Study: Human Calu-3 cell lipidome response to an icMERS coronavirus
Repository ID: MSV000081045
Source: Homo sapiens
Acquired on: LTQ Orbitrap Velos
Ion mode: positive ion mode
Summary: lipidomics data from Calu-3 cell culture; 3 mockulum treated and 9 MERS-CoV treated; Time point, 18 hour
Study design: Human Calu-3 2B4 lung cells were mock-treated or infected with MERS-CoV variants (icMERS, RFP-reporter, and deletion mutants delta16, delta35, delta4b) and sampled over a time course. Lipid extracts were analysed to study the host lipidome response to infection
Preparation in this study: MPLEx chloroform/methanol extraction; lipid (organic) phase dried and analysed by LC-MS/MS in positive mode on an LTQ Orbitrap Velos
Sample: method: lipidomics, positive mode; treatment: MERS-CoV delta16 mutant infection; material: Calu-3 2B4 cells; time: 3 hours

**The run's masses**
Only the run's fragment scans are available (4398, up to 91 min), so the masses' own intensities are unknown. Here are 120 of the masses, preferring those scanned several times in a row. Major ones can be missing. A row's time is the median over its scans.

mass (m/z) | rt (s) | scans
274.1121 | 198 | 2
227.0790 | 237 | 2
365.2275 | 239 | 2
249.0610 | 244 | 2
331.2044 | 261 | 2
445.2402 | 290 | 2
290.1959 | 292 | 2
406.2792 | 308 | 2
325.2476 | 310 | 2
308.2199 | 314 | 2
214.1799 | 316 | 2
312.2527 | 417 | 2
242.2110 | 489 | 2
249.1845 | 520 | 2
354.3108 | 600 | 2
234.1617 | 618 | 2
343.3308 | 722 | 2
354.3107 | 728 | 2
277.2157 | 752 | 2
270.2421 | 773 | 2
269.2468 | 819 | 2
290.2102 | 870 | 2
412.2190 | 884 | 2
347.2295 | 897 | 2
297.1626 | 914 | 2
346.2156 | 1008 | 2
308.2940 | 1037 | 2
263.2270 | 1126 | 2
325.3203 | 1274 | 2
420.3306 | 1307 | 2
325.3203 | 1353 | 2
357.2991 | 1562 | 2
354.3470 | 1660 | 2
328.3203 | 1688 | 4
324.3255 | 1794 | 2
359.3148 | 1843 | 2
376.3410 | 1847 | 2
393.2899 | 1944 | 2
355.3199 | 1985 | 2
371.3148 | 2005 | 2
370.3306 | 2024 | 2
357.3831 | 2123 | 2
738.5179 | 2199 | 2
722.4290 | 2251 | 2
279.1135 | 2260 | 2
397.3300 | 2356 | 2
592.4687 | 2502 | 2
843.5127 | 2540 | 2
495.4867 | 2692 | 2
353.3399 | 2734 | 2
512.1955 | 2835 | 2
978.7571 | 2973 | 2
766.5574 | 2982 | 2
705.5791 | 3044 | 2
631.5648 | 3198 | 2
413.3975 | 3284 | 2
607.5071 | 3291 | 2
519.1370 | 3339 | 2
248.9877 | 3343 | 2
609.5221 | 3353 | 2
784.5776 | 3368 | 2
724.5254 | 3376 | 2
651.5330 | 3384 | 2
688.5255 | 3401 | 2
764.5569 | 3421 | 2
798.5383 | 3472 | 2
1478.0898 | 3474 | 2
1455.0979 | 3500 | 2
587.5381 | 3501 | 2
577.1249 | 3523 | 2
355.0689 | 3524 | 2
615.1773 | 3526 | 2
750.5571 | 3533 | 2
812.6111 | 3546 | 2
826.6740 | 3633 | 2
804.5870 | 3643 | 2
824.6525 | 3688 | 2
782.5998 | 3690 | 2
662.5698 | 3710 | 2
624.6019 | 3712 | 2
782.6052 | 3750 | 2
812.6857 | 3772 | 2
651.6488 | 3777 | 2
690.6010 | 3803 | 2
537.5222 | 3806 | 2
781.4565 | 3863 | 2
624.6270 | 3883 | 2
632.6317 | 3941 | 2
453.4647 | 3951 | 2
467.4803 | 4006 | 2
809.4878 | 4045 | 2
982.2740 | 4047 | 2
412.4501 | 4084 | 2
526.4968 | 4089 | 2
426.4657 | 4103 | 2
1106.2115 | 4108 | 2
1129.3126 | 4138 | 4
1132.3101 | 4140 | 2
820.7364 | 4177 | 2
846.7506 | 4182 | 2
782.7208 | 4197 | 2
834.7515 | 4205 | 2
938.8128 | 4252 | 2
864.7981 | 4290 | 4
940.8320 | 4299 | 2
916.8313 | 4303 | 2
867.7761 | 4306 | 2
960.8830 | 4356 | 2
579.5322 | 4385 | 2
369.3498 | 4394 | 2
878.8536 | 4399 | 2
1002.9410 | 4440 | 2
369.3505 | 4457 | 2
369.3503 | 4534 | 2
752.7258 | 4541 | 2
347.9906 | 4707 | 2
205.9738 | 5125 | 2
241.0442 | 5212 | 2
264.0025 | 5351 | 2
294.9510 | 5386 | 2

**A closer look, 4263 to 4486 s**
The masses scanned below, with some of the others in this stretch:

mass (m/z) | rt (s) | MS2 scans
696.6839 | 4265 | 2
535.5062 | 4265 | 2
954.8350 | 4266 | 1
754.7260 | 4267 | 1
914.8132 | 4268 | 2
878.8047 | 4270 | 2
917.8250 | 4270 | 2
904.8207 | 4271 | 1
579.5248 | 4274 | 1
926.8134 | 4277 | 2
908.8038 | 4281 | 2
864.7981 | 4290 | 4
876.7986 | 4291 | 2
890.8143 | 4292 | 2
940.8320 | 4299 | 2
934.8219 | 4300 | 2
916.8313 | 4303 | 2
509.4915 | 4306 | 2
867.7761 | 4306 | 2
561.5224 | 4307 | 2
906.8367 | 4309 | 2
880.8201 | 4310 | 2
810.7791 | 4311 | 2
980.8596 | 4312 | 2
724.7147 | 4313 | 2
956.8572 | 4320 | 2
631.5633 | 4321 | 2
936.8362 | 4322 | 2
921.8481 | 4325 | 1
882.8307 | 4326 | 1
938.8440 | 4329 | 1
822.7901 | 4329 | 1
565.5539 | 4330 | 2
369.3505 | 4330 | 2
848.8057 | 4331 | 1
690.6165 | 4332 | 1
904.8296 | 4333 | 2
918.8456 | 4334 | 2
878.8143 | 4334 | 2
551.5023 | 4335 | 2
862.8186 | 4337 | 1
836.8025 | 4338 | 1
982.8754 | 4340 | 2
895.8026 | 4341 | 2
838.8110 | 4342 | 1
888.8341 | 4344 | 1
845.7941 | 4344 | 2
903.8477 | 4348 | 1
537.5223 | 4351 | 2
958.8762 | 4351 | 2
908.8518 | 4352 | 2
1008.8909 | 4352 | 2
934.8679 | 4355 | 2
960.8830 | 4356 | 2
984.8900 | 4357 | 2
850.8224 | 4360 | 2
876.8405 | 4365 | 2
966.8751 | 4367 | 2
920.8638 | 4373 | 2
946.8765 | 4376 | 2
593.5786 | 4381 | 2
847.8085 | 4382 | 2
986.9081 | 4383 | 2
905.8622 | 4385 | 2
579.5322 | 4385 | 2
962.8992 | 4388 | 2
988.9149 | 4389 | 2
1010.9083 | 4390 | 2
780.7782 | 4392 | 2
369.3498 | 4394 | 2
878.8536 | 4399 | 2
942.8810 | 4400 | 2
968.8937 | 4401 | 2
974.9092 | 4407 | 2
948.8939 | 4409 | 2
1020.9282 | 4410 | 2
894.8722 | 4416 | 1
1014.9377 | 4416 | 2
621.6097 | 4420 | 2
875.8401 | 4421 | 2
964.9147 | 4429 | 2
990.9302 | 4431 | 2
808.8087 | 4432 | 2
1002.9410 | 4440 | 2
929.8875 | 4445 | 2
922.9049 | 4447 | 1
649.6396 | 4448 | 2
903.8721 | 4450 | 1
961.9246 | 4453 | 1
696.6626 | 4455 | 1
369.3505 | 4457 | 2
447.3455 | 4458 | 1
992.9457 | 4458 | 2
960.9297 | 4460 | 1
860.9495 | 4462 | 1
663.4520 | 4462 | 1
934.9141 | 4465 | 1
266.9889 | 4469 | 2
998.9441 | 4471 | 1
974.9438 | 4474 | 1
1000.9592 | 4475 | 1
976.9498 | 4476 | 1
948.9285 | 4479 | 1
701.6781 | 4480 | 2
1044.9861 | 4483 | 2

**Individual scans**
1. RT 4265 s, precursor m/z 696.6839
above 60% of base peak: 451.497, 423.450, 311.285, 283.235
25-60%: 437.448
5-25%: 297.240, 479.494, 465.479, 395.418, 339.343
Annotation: Best ion formula, uncertain: C44H90NO4+. A better scan would help confirm this. Some main peaks are unassigned, so the spectrum may be mixed.

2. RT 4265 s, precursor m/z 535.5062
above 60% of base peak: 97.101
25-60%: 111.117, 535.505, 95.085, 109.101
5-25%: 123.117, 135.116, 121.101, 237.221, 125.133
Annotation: Best ion formula, uncertain: C35H67O3+. (p = 0.58).
Fragment ions:
- 535.505 = precursor
- 237.221 = C16H29O+
- 135.116 = C10H15+
- 125.133 = C9H17+
- 123.117 = C9H15+
- 121.101 = C9H13+
- 111.117 = C8H15+
- 109.101 = C8H13+
- 97.101 = C7H13+
- 95.085 = C7H11+

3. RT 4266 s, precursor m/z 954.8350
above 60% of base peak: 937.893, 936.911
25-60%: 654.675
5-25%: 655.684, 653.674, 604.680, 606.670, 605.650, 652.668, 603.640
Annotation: Best ion formula, uncertain: C61H110NO6+. What was isolated is the M+2 isotope of that ion.

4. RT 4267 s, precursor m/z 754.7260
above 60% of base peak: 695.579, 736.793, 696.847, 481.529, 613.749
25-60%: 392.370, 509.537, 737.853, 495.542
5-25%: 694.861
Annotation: Best ion formula, uncertain: C47H96NO5+.

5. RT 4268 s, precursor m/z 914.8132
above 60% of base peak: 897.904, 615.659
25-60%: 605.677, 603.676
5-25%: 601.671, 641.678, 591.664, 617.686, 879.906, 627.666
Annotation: Best ion formula, uncertain: C58H108NO6+.

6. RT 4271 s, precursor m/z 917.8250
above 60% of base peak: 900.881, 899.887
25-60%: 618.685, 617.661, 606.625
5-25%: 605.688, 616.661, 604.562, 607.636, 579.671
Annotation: Best ion formula, uncertain: C57H109N2O6+. A better scan would help confirm this.

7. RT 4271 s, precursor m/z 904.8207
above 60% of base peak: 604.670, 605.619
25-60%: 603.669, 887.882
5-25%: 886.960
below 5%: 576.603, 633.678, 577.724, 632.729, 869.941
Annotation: Best ion formula, uncertain: C57H108NO6+. What was isolated is the M+2 isotope of that ion.

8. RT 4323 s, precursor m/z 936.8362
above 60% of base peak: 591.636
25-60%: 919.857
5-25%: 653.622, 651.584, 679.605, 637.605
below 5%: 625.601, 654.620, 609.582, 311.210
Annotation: Best ion formula, uncertain: C61H110NO5+. A better scan would help confirm this.

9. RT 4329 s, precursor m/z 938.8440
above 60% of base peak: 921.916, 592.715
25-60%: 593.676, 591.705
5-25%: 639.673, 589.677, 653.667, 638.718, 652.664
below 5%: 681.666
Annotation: Best ion formula, uncertain: C61H110NO5+. What was isolated is the M+2 isotope of that ion.

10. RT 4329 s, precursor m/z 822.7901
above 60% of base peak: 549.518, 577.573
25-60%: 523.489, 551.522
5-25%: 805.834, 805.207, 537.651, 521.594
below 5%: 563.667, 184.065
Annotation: Best ion formula, uncertain: C52H104NO5+. Some main peaks are unassigned, so the spectrum may be mixed.

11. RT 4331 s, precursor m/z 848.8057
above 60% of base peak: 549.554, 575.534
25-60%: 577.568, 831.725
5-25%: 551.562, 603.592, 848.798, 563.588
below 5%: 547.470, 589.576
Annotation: Best ion formula, uncertain: C54H106NO5+. A better scan would help confirm this.

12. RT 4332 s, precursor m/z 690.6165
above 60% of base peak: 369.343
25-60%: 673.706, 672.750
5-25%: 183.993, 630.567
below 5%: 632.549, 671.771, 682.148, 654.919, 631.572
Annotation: Best ion formula, uncertain: C47H80NO2+. A better scan would help confirm this. Some main peaks are unassigned, so the spectrum may be mixed.

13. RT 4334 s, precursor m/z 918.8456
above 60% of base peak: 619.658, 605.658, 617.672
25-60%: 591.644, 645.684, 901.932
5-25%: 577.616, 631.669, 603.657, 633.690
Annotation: Best ion formula, uncertain: C58H112NO6+.

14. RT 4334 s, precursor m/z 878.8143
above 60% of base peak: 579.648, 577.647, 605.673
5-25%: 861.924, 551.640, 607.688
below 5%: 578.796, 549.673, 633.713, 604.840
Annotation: Best ion formula, uncertain: C55H108NO6+. A better scan would help confirm this.

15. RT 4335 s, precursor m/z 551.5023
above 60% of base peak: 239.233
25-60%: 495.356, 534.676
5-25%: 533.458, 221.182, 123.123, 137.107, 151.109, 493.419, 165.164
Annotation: Ion formula C35H67O4+; adduct and structure open. A better scan would help confirm this.

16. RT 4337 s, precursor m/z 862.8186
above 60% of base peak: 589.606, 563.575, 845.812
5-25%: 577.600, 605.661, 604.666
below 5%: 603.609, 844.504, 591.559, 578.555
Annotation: Best ion formula, uncertain: C55H108NO5+.

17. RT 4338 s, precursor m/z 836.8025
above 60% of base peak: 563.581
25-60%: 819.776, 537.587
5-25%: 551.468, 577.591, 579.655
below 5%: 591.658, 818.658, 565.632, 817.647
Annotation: Best ion formula, uncertain: C53H106NO5+.

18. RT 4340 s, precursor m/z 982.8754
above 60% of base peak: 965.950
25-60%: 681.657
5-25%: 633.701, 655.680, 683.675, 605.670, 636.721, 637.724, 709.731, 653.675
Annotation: Best ion formula, uncertain: C63H116NO6+. Some main peaks are unassigned, so the spectrum may be mixed.

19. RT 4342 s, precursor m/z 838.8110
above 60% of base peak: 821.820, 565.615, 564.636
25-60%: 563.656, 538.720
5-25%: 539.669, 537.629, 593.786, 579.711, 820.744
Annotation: Best ion formula, uncertain: C53H106NO5+. What was isolated is the M+2 isotope of that ion.

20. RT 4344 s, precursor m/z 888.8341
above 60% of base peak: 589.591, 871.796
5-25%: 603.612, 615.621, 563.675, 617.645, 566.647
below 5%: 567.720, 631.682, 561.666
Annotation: Best ion formula, uncertain: C57H110NO5+.
Fragment ions:
- 589.591 = C40H77O2+

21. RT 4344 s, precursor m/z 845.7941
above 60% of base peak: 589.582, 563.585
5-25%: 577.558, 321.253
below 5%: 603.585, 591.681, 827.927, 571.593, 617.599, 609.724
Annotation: Best ion formula, uncertain: C55H105O5+. A better scan would help confirm this.

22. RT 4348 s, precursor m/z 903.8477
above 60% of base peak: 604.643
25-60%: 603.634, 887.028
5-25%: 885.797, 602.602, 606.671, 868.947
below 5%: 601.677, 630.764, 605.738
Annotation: Best ion formula, uncertain: C57H111N2O5+. This ion alone may not settle the call.

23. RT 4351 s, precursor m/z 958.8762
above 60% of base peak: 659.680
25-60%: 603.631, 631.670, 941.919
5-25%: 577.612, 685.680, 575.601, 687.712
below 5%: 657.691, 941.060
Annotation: Best ion formula, uncertain: C61H116NO6+.

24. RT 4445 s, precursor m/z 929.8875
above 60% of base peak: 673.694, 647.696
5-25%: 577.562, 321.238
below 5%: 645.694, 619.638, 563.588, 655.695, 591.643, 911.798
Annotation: Best ion formula, uncertain: C61H117O5+. This ion alone may not settle the call. Some main peaks are unassigned, so the spectrum may be mixed.

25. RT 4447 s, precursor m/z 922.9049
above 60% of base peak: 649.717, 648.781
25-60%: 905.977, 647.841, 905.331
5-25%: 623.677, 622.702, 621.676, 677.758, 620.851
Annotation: Best ion formula, uncertain: C59H118NO5+. What was isolated is the M+2 isotope of that ion.

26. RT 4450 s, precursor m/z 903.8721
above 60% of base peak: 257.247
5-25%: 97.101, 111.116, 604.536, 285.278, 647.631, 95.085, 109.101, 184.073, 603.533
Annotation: Best ion formula, uncertain: C59H115O5+.
Fragment ions:
- 647.631 = C43H83O3+
- 285.278 = C18H37O2+
- 257.247 = C16H33O2+
- 111.116 = C8H15+
- 109.101 = C8H13+
- 97.101 = C7H13+
- 95.085 = C7H11+

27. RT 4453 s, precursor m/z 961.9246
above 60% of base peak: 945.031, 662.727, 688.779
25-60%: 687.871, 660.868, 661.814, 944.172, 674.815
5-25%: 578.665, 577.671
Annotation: Best ion formula, uncertain: C61H121N2O5+. This ion alone may not settle the call.

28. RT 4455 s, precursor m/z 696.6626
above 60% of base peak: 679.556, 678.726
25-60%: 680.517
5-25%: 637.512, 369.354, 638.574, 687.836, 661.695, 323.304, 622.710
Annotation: Best ion formula, uncertain: C47H86NO2+.

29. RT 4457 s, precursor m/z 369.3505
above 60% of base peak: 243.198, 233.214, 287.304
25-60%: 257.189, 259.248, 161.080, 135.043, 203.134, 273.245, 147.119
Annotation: Ion formula C27H45+; adduct and structure open. A better scan would help confirm this. Some main peaks are unassigned, so the spectrum may be mixed.

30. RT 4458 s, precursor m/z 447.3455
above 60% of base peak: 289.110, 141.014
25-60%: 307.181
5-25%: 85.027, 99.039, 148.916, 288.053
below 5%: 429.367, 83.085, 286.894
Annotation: Best ion formula, uncertain: C28H47O4+. A better scan would help confirm this. Some main peaks are unassigned, so the spectrum may be mixed.

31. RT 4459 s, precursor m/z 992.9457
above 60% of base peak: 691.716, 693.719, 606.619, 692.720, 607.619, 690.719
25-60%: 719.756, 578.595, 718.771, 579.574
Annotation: Best ion formula, uncertain: C63H124NO6+. What was isolated is the M+2 isotope of that ion.

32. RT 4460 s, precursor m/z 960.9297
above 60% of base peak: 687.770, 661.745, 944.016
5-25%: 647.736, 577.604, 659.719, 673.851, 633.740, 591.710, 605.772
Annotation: Best ion formula, uncertain: C62H122NO5+. A better scan would help confirm this. (p = 0.79).
Fragment ions:
- 687.770 = C49H99+

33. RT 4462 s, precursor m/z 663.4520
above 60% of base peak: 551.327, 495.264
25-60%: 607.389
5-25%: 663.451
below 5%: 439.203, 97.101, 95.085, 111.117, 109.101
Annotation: Tentatively Tris(2,4-di-tert-butylphenyl)phosphate, CC(C)(C)c1ccc(OP(=O)(Oc2ccc(C(C)(C)C)cc2C(C)(C)C)Oc2ccc(C(C)(C)C)cc2C(C)(C)C)c(C(C)(C)C)c1 (C42H63O4P, [M+H]+). (p = 0.54).
Possible structures for C42H63O4P [M+H]+ (probability):
- Tris(2,4-di-tert-butylphenyl)phosphate, CC(C)(C)c1ccc(OP(=O)(Oc2ccc(C(C)(C)C)cc2C(C)(C)C)Oc2ccc(C(C)(C)C)cc2C(C)(C)C)c(C(C)(C)C)c1: 0.54
- tris(3,5-ditert-butylphenyl) phosphate, CC(C)(C)c1cc(OP(=O)(Oc2cc(C(C)(C)C)cc(C(C)(C)C)c2)Oc2cc(C(C)(C)C)cc(C(C)(C)C)c2)cc(C(C)(C)C)c1: 0.04
- other: 0.42
Fragment ions:
- 663.451 = precursor
- 607.389 = C38H56O4P+ loss of C4H8
- 551.327 = C34H48O4P+
- 495.264 = C30H40O4P+
- 439.203 = C26H32O4P+

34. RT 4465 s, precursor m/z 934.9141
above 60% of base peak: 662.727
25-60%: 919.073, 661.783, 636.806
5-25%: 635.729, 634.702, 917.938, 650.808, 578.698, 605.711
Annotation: Best ion formula, uncertain: C60H120NO5+. A better scan would help confirm this.

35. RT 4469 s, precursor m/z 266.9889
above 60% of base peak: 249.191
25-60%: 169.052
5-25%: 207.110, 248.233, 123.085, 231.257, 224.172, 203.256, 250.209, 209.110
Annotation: Reads as inorganic or metal-containing ion. A better scan would help confirm this. (p = 0.78)

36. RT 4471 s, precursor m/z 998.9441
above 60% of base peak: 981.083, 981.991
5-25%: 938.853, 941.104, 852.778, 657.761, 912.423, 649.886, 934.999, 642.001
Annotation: Best ion formula, uncertain: C65H124NO5+. A better scan would help confirm this.

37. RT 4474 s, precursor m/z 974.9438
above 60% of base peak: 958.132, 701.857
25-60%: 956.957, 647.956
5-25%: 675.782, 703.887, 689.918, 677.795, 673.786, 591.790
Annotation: Best ion formula, uncertain: C63H124NO5+.

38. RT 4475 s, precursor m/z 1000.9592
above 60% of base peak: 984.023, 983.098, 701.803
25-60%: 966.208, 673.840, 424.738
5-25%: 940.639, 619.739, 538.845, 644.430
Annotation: Best ion formula, uncertain: C65H126NO5+. A better scan would help confirm this.

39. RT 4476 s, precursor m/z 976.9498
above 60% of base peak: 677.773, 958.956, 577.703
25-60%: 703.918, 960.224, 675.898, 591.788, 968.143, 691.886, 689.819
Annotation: Best ion formula, uncertain: C63H124NO5+. What was isolated is the M+2 isotope of that ion.

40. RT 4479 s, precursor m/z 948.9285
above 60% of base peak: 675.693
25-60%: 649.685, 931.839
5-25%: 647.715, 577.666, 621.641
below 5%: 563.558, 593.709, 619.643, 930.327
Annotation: Best ion formula, uncertain: C61H122NO5+.

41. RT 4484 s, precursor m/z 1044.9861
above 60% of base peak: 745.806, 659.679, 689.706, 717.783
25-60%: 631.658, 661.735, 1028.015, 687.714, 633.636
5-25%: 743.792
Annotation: Best ion formula, uncertain: C67H130NO6+.

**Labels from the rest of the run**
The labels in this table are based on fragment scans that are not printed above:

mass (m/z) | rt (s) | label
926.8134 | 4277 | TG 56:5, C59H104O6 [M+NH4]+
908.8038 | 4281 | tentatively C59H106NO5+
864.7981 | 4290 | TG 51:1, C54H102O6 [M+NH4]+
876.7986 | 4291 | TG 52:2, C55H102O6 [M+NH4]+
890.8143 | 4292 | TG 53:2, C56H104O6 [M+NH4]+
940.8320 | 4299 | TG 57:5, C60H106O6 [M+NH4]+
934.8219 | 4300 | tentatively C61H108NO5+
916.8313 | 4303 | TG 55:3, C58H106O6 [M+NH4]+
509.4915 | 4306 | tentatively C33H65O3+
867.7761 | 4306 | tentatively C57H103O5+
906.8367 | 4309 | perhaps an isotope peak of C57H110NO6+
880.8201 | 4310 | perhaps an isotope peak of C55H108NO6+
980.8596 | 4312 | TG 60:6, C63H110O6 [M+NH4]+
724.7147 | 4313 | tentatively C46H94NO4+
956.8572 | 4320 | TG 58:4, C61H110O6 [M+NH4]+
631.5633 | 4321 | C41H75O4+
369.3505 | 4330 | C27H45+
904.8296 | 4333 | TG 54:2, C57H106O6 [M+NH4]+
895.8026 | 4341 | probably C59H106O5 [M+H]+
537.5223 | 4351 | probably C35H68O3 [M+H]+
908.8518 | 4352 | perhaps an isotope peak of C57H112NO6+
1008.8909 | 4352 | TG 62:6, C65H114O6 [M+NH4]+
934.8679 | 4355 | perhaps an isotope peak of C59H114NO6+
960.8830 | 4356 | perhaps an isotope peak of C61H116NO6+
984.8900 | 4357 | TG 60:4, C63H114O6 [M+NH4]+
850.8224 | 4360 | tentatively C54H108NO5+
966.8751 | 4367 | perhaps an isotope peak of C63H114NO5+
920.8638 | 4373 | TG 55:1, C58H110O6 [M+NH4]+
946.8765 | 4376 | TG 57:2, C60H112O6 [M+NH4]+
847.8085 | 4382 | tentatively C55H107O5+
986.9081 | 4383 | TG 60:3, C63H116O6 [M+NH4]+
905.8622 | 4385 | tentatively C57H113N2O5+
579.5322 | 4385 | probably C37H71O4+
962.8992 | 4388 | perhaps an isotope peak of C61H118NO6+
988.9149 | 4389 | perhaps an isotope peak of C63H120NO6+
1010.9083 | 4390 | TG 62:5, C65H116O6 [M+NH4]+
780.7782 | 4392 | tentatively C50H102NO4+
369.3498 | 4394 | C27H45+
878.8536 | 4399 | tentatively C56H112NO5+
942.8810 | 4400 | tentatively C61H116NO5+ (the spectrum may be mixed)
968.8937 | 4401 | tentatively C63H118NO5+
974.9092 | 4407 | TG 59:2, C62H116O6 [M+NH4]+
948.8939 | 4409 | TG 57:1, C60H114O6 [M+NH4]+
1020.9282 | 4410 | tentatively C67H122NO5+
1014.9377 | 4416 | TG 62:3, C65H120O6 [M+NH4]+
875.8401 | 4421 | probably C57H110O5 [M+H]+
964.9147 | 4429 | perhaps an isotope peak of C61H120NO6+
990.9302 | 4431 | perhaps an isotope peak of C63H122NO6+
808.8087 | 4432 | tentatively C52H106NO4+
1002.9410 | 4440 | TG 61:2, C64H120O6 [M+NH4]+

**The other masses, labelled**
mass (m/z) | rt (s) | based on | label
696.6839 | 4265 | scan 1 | tentatively C44H90NO4+ (the spectrum may be mixed)
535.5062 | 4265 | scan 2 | tentatively C35H67O3+
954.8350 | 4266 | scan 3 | perhaps an isotope peak of C61H110NO6+
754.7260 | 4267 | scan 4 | tentatively C47H96NO5+
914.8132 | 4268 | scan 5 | tentatively C58H108NO6+
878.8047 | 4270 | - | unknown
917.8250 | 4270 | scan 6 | tentatively C57H109N2O6+
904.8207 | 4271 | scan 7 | perhaps an isotope peak of C57H108NO6+
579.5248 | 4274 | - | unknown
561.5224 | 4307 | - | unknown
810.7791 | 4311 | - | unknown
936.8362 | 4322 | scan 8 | tentatively C61H110NO5+
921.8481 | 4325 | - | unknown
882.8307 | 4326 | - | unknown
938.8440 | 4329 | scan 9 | perhaps an isotope peak of C61H110NO5+
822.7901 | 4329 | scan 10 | tentatively C52H104NO5+ (the spectrum may be mixed)
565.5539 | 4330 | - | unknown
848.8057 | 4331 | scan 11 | tentatively C54H106NO5+
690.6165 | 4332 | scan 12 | tentatively C47H80NO2+ (the spectrum may be mixed)
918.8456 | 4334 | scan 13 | tentatively C58H112NO6+
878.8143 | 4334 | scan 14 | tentatively C55H108NO6+
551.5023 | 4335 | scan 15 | probably C35H67O4+
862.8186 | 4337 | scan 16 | tentatively C55H108NO5+
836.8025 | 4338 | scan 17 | tentatively C53H106NO5+
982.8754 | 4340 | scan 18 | tentatively C63H116NO6+ (the spectrum may be mixed)
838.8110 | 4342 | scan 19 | perhaps an isotope peak of C53H106NO5+
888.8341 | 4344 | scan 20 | tentatively C57H110NO5+
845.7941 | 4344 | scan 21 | tentatively C55H105O5+
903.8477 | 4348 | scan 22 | tentatively C57H111N2O5+
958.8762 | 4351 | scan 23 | tentatively C61H116NO6+
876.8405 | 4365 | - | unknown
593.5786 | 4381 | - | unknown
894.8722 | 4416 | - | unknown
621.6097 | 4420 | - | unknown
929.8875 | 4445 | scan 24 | tentatively C61H117O5+ (the spectrum may be mixed)
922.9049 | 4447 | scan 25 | perhaps an isotope peak of C59H118NO5+
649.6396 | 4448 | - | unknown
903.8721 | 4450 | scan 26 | tentatively C59H115O5+
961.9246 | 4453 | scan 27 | tentatively C61H121N2O5+
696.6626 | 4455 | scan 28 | tentatively C47H86NO2+
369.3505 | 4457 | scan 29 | probably C27H45+ (the spectrum may be mixed)
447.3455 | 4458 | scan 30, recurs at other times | tentatively C28H47O4+ (the spectrum may be mixed) (perhaps background, or a peak's tail)
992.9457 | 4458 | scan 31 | perhaps an isotope peak of C63H124NO6+
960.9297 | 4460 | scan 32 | tentatively C62H122NO5+
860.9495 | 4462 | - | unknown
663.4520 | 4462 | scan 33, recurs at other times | tentatively Tris(2,4-di-tert-butylphenyl)phosphate, C42H63O4P [M+H]+, usually a lab contaminant (perhaps background, or a peak's tail)
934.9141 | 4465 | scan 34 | tentatively C60H120NO5+
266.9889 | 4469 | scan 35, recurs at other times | probably an inorganic or metal-containing ion (perhaps background, or a peak's tail)
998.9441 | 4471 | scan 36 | tentatively C65H124NO5+
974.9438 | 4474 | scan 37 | tentatively C63H124NO5+
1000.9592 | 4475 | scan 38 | tentatively C65H126NO5+
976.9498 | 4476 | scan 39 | perhaps an isotope peak of C63H124NO5+
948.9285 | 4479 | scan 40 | tentatively C61H122NO5+
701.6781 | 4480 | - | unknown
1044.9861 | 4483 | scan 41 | tentatively C67H130NO6+